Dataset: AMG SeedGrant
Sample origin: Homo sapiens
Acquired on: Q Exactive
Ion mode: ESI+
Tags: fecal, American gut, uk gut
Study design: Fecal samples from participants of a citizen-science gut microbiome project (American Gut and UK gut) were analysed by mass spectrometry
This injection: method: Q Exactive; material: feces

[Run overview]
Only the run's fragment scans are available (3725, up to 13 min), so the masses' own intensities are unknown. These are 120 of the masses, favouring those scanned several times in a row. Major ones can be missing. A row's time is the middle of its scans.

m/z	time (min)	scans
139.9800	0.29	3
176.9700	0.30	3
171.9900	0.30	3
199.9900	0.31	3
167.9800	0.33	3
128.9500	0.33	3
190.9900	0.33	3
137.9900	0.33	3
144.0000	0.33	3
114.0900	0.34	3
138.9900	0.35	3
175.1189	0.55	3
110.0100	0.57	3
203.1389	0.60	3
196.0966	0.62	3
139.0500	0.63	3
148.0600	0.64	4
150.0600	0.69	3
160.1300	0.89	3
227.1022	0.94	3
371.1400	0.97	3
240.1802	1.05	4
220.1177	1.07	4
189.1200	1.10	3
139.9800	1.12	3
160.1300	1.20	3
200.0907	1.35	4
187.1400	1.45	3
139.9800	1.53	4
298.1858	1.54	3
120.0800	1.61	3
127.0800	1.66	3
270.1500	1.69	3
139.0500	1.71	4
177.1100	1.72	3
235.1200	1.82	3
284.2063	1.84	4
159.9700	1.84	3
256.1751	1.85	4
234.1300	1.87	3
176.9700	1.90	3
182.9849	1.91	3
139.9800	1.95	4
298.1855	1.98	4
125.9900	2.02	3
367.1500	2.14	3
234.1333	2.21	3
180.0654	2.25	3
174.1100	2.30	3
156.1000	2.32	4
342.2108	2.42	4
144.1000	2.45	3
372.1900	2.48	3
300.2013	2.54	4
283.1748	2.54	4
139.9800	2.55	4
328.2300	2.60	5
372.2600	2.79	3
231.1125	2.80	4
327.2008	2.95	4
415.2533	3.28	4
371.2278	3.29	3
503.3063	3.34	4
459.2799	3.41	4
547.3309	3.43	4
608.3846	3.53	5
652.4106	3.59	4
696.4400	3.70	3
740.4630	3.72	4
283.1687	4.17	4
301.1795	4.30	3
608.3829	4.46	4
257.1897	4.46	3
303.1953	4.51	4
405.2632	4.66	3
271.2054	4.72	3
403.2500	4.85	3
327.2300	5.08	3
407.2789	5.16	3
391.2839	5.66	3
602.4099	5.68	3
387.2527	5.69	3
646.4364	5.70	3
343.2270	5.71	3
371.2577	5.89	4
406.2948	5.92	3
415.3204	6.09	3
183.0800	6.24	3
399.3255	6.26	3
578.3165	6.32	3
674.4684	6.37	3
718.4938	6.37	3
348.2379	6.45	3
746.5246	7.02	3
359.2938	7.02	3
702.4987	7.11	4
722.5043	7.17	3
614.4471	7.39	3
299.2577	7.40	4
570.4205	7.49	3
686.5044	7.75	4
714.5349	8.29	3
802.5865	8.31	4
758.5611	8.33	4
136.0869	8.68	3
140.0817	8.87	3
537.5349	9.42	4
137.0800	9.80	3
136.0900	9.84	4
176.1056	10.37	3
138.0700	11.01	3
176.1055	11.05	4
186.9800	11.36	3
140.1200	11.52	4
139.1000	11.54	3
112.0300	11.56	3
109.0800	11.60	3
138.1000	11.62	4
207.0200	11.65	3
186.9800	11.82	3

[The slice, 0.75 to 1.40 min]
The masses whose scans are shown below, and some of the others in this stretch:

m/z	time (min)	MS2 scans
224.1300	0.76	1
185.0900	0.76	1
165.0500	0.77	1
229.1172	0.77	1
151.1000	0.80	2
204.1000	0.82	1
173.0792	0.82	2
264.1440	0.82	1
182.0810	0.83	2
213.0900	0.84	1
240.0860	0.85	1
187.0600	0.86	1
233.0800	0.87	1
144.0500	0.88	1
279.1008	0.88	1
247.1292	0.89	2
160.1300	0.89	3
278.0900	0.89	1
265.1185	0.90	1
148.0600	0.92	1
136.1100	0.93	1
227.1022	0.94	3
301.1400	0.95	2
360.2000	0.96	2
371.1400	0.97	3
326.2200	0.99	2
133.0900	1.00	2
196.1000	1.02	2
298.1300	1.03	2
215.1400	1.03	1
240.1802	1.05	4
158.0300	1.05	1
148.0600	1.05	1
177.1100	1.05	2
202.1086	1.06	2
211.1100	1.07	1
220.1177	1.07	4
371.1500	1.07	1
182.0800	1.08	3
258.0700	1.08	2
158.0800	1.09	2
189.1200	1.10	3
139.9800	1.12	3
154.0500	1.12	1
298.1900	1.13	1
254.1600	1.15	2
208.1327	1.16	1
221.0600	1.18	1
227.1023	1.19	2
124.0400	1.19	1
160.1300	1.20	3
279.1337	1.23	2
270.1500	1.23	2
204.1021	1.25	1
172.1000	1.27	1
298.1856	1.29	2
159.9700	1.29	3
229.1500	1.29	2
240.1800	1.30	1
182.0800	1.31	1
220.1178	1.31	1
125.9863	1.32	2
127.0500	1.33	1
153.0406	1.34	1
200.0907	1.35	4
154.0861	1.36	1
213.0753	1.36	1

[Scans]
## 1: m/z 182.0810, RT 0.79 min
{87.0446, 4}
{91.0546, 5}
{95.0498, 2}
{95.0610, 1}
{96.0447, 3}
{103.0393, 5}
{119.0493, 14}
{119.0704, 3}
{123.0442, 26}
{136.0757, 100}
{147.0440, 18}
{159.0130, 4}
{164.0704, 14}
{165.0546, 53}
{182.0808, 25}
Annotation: Neutral formula C9H11NO3 ([M+H]+); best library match Tyrosine, SMILES NC(Cc1ccc(O)cc1)C(=O)O.
Peak assignments:
  91.0546: C7H7+ loss of C2H5NO3
  95.0498: C6H7O+ loss of C3H5NO2
  119.0493: C8H7O+ loss of CH5NO2
  123.0442: C7H7O2+ loss of C2H5NO
  136.0757: C8H10NO+ loss of CH2O2
  147.0440: C9H7O2+ loss of H2O + NH3
  165.0546: C9H9O3+ loss of NH3
  182.0808: C9H12NO3+ (precursor)

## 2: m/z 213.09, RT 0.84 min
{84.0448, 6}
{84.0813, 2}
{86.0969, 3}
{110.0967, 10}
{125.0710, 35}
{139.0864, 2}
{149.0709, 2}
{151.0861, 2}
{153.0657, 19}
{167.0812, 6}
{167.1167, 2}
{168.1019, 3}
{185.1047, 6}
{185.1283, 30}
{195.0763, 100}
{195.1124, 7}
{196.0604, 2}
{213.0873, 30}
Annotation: Fragments with one fitting formula: 110.0967 C7H12N+. No formula scored well. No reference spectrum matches.

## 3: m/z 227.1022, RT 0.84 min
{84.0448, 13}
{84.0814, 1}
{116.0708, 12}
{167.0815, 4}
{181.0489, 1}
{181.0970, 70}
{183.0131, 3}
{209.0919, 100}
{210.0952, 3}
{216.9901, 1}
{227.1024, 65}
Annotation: Tentative: PyroGlu-Pro (C10H14N2O4, [M+H]+), O=C1CCC(C(=O)N2CCCC2C(=O)O)N1, or a close isomer.
Peak assignments:
  84.0448: C4H6NO+ loss of C6H9NO3
  116.0708: C5H10NO2+ loss of C5H5NO2
  181.0489: C9H9O4+ loss of CH6N2
  181.0970: C9H13N2O2+ loss of CH2O2
  209.0919: C10H13N2O3+ loss of H2O
  227.1024: C10H15N2O4+ (precursor)

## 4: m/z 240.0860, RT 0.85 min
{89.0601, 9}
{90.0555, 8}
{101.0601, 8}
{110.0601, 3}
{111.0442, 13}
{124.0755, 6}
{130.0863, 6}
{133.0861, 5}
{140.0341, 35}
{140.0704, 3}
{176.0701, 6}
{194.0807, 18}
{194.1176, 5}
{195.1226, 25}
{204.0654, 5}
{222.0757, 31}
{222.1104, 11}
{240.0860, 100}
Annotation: Fragments with one fitting formula: 140.0704 C7H10NO2+, 140.0341 C6H6NO3+, 133.0861 C6H13O3+, 130.0863 C6H12NO2+, 124.0755 C7H10NO+, 111.0442 C6H7O2+, 110.0601 C6H8NO+, 101.0601 C5H9O2+, 90.0555 C3H8NO2+, 89.0601 C4H9O2+. No formula scored well. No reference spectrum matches.

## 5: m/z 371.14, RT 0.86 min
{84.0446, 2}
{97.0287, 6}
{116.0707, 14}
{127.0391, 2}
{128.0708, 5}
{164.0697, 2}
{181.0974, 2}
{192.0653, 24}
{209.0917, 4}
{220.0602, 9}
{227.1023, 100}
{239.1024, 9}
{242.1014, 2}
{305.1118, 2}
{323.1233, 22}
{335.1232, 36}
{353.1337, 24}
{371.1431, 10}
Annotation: Fragments with one fitting formula: 128.0708 C6H10NO2+, 116.0707 C5H10NO2+, 97.0287 C5H5O2+. No formula scored well. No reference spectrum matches.

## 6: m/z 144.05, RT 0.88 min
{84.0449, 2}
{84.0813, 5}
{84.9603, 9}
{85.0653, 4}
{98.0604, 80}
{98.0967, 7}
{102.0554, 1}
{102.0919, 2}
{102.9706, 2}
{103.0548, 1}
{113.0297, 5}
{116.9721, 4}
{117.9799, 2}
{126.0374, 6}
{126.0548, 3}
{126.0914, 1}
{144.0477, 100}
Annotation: Fragments with one fitting formula: 98.0604 C5H8NO+, 84.0813 C5H10N+. No formula scored well. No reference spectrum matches.

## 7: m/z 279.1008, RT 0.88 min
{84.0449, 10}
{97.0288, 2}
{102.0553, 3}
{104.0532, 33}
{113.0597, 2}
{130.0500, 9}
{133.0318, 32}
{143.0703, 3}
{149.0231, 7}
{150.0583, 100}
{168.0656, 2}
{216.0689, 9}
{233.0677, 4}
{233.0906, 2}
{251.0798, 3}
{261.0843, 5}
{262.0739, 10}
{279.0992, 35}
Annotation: Putatively gamma-Glutamylmethionine (C10H18N2O5S, [M+H]+): CSCCC(N=C(O)CCC(N)C(=O)O)C(=O)O.
Peak assignments:
  84.0449: C4H6NO+ loss of C6H13NO4S
  102.0553: C4H8NO2+ loss of C6H11NO3S
  104.0532: C4H10NS+ loss of C6H9NO5
  130.0500: C5H8NO3+ loss of C5H11NO2S
  133.0318: C5H9O2S+ loss of C5H10N2O3
  150.0583: C5H12NO2S+ loss of C5H7NO3
  168.0656: C8H10NO3+
  216.0689: C9H14NO3S+ loss of CH5NO2
  262.0739: C10H16NO5S+ loss of NH3
  279.0992: C10H19N2O5S+ (precursor)

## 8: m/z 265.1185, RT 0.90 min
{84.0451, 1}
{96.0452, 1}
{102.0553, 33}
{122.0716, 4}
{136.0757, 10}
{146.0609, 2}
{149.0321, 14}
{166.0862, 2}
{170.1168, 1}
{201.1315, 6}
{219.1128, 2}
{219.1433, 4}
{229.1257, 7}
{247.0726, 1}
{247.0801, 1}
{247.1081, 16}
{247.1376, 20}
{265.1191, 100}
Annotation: Fragments with one fitting formula: 136.0757 C8H10NO+, 102.0553 C4H8NO2+. No formula scored well. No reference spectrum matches.

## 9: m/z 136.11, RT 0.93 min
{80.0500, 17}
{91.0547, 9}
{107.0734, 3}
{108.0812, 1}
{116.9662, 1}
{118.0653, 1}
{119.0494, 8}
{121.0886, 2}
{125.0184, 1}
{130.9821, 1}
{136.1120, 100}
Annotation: No formula scored well. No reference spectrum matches.

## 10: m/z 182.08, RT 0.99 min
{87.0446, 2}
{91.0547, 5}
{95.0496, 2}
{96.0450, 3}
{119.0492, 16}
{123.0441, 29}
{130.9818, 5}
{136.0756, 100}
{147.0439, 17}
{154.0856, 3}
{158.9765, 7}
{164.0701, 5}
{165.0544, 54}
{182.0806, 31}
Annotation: [M+H]+ of Tyrosine (C9H11NO3); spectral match. NC(Cc1ccc(O)cc1)C(=O)O.
Peak assignments:
  91.0547: C7H7+ loss of C2H5NO3
  95.0496: C6H7O+ loss of C3H5NO2
  119.0492: C8H7O+ loss of CH5NO2
  123.0441: C7H7O2+ loss of C2H5NO
  136.0756: C8H10NO+ loss of CH2O2
  147.0439: C9H7O2+ loss of H2O + NH3
  165.0544: C9H9O3+ loss of NH3
  182.0806: C9H12NO3+ (precursor)

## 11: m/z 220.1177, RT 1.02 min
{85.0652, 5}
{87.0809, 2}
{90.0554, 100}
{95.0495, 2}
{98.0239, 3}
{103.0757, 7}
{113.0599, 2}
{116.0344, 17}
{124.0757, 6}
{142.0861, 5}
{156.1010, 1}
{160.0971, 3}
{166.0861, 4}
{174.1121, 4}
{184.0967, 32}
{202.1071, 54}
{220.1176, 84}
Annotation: Level 2: pantothenic acid | C9H17NO5 | [M+H]+ | CC(C)(CO)C(O)C(=O)NCCC(=O)O.
Peak assignments:
  85.0652: C5H9O+ loss of C4H9NO4
  87.0809: C5H11O+ loss of C4H7NO4
  90.0554: C3H8NO2+ loss of C6H10O3
  95.0495: C6H7O+
  98.0239: C4H4NO2+
  103.0757: C5H11O2+ loss of C4H7NO3
  113.0599: C6H9O2+ loss of C3H9NO3
  116.0344: C4H6NO3+ loss of C5H12O2
  124.0757: C7H10NO+
  142.0861: C7H12NO2+ loss of C2H6O3
  156.1010: C8H14NO2+ loss of CH2O2 + H2O
  160.0971: C7H14NO3+ loss of C2H4O2
  166.0861: C9H12NO2+ loss of 3 H2O
  174.1121: C8H16NO3+ loss of CH2O2
  184.0967: C9H14NO3+ loss of 2 H2O
  202.1071: C9H16NO4+ loss of H2O
  220.1176: C9H18NO5+ (precursor)

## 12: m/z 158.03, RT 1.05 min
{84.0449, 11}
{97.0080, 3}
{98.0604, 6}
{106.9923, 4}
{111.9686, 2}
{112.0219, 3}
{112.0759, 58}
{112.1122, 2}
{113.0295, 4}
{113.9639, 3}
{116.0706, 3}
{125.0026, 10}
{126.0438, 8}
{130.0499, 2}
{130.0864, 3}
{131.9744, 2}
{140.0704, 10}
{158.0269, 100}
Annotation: No formula scored well. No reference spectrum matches.

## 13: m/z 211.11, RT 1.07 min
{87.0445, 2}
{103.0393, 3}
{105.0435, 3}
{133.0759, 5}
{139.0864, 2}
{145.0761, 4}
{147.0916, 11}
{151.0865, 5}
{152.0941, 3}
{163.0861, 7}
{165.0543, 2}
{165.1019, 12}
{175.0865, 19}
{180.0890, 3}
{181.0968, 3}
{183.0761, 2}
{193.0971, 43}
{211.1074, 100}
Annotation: Fragments with one fitting formula: 145.0761 C9H9N2+, 103.0393 C4H7O3+. No formula scored well. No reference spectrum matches.

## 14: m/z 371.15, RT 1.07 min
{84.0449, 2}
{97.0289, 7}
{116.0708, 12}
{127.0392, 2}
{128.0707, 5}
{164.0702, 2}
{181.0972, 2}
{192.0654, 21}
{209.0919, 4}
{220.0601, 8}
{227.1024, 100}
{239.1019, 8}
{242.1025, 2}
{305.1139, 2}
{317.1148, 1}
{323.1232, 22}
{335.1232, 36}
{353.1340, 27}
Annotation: Fragments with one fitting formula: 116.0708 C5H10NO2+, 97.0289 C5H5O2+. No formula scored well. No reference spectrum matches.

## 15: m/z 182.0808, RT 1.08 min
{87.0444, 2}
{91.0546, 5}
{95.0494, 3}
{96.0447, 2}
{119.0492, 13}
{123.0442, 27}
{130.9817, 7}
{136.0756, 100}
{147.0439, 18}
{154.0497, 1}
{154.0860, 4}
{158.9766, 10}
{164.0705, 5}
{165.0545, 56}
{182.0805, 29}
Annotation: Tyrosine, C9H11NO3, [M+H]+, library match (level 2). SMILES Oc1ccc(CC(N)C(=O)O)cc1.
Peak assignments:
  91.0546: C7H7+ loss of C2H5NO3
  95.0494: C6H7O+ loss of C3H5NO2
  119.0492: C8H7O+ loss of CH5NO2
  123.0442: C7H7O2+ loss of C2H5NO
  136.0756: C8H10NO+ loss of CH2O2
  147.0439: C9H7O2+ loss of H2O + NH3
  165.0545: C9H9O3+ loss of NH3
  182.0805: C9H12NO3+ (precursor)

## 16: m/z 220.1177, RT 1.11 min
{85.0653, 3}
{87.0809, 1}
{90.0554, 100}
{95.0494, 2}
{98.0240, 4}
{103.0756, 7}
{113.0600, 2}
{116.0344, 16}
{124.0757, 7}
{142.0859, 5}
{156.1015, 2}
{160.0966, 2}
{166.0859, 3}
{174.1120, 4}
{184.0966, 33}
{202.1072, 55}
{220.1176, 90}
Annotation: Neutral formula C9H17NO5 ([M+H]+); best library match pantothenic acid, SMILES CC(C)(CO)C(O)C(=O)NCCC(=O)O.
Peak assignments:
  85.0653: C5H9O+ loss of C4H9NO4
  87.0809: C5H11O+ loss of C4H7NO4
  90.0554: C3H8NO2+ loss of C6H10O3
  95.0494: C6H7O+
  98.0240: C4H4NO2+
  103.0756: C5H11O2+ loss of C4H7NO3
  113.0600: C6H9O2+ loss of C3H9NO3
  116.0344: C4H6NO3+ loss of C5H12O2
  124.0757: C7H10NO+
  142.0859: C7H12NO2+ loss of C2H6O3
  156.1015: C8H14NO2+ loss of CH2O2 + H2O
  160.0966: C7H14NO3+ loss of C2H4O2
  166.0859: C9H12NO2+ loss of 3 H2O
  174.1120: C8H16NO3+ loss of CH2O2
  184.0966: C9H14NO3+ loss of 2 H2O
  202.1072: C9H16NO4+ loss of H2O
  220.1176: C9H18NO5+ (precursor)

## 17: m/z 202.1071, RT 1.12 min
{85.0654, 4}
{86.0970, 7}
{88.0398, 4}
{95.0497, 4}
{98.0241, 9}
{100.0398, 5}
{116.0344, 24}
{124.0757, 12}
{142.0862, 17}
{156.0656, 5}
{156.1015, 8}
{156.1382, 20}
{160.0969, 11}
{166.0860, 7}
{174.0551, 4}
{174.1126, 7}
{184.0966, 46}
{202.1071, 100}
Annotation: Fragments with one fitting formula: 174.1126 C8H16NO3+, 160.0969 C7H14NO3+, 156.0656 C7H10NO3+, 142.0862 C7H12NO2+, 124.0757 C7H10NO+, 116.0344 C4H6NO3+, 100.0398 C4H6NO2+, 98.0241 C4H4NO2+, 95.0497 C6H7O+, 88.0398 C3H6NO2+, 86.0970 C5H12N+, 85.0654 C5H9O+. No formula scored well. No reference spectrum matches.

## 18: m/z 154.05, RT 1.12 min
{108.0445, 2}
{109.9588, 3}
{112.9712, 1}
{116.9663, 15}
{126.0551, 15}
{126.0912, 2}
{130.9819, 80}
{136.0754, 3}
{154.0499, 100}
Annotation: Fragments with one fitting formula: 126.0551 C6H8NO2+. No formula scored well. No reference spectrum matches.

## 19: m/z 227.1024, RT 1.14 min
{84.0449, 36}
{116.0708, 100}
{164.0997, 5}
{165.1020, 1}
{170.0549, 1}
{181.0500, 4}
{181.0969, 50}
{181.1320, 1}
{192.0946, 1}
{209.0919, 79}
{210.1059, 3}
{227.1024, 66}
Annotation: C10H14N2O4, [M+H]+: PyroGlu-Pro or an isomer (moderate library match). O=C1CCC(C(=O)N2CCCC2C(=O)O)N1.
Peak assignments:
  84.0449: C4H6NO+ loss of C6H9NO3
  116.0708: C5H10NO2+ loss of C5H5NO2
  181.0500: C9H9O4+ loss of CH6N2
  181.0969: C9H13N2O2+ loss of CH2O2
  209.0919: C10H13N2O3+ loss of H2O
  227.1024: C10H15N2O4+ (precursor)

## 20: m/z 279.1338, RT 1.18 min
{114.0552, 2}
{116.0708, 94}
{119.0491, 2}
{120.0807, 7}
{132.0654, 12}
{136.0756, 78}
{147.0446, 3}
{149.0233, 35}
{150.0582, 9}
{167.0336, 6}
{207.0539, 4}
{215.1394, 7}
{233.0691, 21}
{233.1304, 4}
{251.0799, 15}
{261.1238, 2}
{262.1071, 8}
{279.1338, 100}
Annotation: Formula C14H18N2O4, ion [M+H]+. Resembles tyrosyl-proline (NC(Cc1ccc(O)cc1)C(=O)N1CCCC1C(=O)O) but not peak for peak; possibly an isomer.
Peak assignments:
  114.0552: C5H8NO2+ loss of C9H11NO2
  116.0708: C5H10NO2+ loss of C9H9NO2
  119.0491: C8H7O+ loss of C6H12N2O3
  120.0807: C8H10N+ loss of C6H9NO4
  136.0756: C8H10NO+ loss of C6H9NO3
  147.0446: C9H7O2+ loss of C5H12N2O2
  149.0233: C8H5O3+ loss of C6H14N2O
  262.1071: C14H16NO4+ loss of NH3
  279.1338: C14H19N2O4+ (precursor)

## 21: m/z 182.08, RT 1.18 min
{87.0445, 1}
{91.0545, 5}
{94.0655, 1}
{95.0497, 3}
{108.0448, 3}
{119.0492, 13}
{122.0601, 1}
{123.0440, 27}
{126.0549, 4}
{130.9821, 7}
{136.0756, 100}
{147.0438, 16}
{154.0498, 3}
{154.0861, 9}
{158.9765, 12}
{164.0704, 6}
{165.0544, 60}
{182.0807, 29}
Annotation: Putatively Tyrosine (C9H11NO3, [M+H]+): NC(Cc1ccc(O)cc1)C(=O)O.
Peak assignments:
  91.0545: C7H7+ loss of C2H5NO3
  95.0497: C6H7O+ loss of C3H5NO2
  119.0492: C8H7O+ loss of CH5NO2
  123.0440: C7H7O2+ loss of C2H5NO
  136.0756: C8H10NO+ loss of CH2O2
  147.0438: C9H7O2+ loss of H2O + NH3
  165.0544: C9H9O3+ loss of NH3
  182.0807: C9H12NO3+ (precursor)

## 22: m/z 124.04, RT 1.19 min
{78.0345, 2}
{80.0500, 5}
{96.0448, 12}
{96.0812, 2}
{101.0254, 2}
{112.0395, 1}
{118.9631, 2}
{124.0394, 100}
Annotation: Fragments with one fitting formula: 96.0448 C5H6NO+, 80.0500 C5H6N+, 78.0345 C5H4N+. No formula scored well. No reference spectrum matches.

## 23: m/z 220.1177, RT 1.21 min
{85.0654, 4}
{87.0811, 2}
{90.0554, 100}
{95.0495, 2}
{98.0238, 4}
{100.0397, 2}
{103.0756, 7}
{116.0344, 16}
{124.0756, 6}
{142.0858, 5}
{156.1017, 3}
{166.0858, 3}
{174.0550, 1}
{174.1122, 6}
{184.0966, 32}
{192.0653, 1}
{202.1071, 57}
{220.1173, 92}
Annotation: C9H17NO5, seen as [M+H]+. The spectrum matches pantothenic acid, C(=O)(O)CCNC(=O)C(O)C(C)(C)CO (MSI level 2).
Peak assignments:
  85.0654: C5H9O+ loss of C4H9NO4
  87.0811: C5H11O+ loss of C4H7NO4
  90.0554: C3H8NO2+ loss of C6H10O3
  95.0495: C6H7O+
  98.0238: C4H4NO2+
  100.0397: C4H6NO2+ loss of C5H12O3
  103.0756: C5H11O2+ loss of C4H7NO3
  116.0344: C4H6NO3+ loss of C5H12O2
  124.0756: C7H10NO+
  142.0858: C7H12NO2+ loss of C2H6O3
  156.1017: C8H14NO2+ loss of CH2O2 + H2O
  166.0858: C9H12NO2+ loss of 3 H2O
  174.1122: C8H16NO3+ loss of CH2O2
  184.0966: C9H14NO3+ loss of 2 H2O
  202.1071: C9H16NO4+ loss of H2O
  220.1173: C9H18NO5+ (precursor)

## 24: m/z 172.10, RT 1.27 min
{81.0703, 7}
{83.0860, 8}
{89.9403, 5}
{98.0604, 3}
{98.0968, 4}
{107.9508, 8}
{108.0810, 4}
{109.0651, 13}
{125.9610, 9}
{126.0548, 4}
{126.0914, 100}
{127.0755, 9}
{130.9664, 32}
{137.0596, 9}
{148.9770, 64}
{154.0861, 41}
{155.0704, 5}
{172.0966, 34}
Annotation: No formula scored well. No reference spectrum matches.

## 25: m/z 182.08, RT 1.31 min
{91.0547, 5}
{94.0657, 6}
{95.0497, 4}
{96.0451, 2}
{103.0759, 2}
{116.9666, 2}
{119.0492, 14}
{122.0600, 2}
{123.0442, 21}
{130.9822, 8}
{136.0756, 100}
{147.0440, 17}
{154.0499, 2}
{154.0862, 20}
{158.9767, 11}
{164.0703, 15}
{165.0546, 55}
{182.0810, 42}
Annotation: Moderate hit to Tyrosine, NC(Cc1ccc(O)cc1)C(=O)O; C9H11NO3 as [M+H]+. The formula is firmer than the structure.
Peak assignments:
  91.0547: C7H7+ loss of C2H5NO3
  95.0497: C6H7O+ loss of C3H5NO2
  119.0492: C8H7O+ loss of CH5NO2
  123.0442: C7H7O2+ loss of C2H5NO
  136.0756: C8H10NO+ loss of CH2O2
  147.0440: C9H7O2+ loss of H2O + NH3
  165.0546: C9H9O3+ loss of NH3
  182.0810: C9H12NO3+ (precursor)

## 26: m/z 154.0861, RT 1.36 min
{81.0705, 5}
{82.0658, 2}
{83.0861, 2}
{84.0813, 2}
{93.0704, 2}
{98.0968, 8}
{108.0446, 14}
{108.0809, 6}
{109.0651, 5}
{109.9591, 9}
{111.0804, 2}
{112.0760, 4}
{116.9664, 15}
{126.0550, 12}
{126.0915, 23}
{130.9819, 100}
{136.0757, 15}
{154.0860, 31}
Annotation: Fragments with one fitting formula: 136.0757 C8H10NO+, 126.0915 C7H12NO+, 126.0550 C6H8NO2+, 108.0809 C7H10N+, 108.0446 C6H6NO+, 98.0968 C6H12N+. No formula scored well. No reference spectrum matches.

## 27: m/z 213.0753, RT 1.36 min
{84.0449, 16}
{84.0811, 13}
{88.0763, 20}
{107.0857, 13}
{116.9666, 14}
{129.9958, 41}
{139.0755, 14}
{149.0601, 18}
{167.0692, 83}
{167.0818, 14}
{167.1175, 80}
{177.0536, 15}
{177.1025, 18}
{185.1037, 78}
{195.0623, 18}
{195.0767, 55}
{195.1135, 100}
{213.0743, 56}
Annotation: Fragments with one fitting formula: 167.0818 C8H11N2O2+, 107.0857 C8H11+, 84.0449 C4H6NO+. No formula scored well. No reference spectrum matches.

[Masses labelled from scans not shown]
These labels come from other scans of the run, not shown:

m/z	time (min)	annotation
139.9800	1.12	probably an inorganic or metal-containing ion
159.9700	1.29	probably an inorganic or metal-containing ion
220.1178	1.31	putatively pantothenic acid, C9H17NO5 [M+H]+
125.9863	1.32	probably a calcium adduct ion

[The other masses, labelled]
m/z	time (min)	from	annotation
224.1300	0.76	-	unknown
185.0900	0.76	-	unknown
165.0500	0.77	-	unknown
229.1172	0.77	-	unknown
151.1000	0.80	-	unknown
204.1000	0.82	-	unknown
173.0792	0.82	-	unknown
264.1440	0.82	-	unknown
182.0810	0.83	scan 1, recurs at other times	putatively Tyrosine, C9H11NO3 [M+H]+ (perhaps background, or a peak's tail)
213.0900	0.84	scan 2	unknown
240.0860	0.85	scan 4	unknown
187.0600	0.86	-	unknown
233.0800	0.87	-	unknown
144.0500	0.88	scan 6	unknown
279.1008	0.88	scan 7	putatively gamma-Glutamylmethionine, C10H18N2O5S [M+H]+
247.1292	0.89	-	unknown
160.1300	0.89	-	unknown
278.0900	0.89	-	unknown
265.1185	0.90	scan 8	unknown
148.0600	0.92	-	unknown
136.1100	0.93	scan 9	unknown
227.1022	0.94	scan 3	tentatively PyroGlu-Pro or an isomer, C10H14N2O4 [M+H]+
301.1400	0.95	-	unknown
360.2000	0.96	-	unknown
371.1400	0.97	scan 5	unknown
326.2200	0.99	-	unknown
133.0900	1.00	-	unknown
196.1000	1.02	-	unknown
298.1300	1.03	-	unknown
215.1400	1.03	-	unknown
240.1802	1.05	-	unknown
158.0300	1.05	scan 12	unknown
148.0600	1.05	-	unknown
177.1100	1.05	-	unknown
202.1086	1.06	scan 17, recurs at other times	unknown (perhaps background, or a peak's tail)
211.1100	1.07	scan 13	unknown
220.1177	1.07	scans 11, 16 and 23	putatively pantothenic acid, C9H17NO5 [M+H]+
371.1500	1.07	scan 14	unknown
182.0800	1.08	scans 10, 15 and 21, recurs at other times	putatively Tyrosine, C9H11NO3 [M+H]+ (perhaps background, or a peak's tail)
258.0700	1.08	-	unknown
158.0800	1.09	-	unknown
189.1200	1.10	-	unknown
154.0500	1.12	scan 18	unknown
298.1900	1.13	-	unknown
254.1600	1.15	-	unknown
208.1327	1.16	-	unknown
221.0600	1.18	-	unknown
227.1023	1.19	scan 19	tentatively PyroGlu-Pro or an isomer, C10H14N2O4 [M+H]+
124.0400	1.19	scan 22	unknown
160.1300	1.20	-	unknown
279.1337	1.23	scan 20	tentatively tyrosyl-proline or an isomer, C14H18N2O4 [M+H]+
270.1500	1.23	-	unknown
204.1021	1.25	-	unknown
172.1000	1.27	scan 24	unknown
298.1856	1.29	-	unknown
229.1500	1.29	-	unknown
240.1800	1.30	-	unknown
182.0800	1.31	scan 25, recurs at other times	tentatively Tyrosine or an isomer, C9H11NO3 [M+H]+ (perhaps background, or a peak's tail)
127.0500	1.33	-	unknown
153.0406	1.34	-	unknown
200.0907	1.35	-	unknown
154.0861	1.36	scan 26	unknown
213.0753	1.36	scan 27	unknown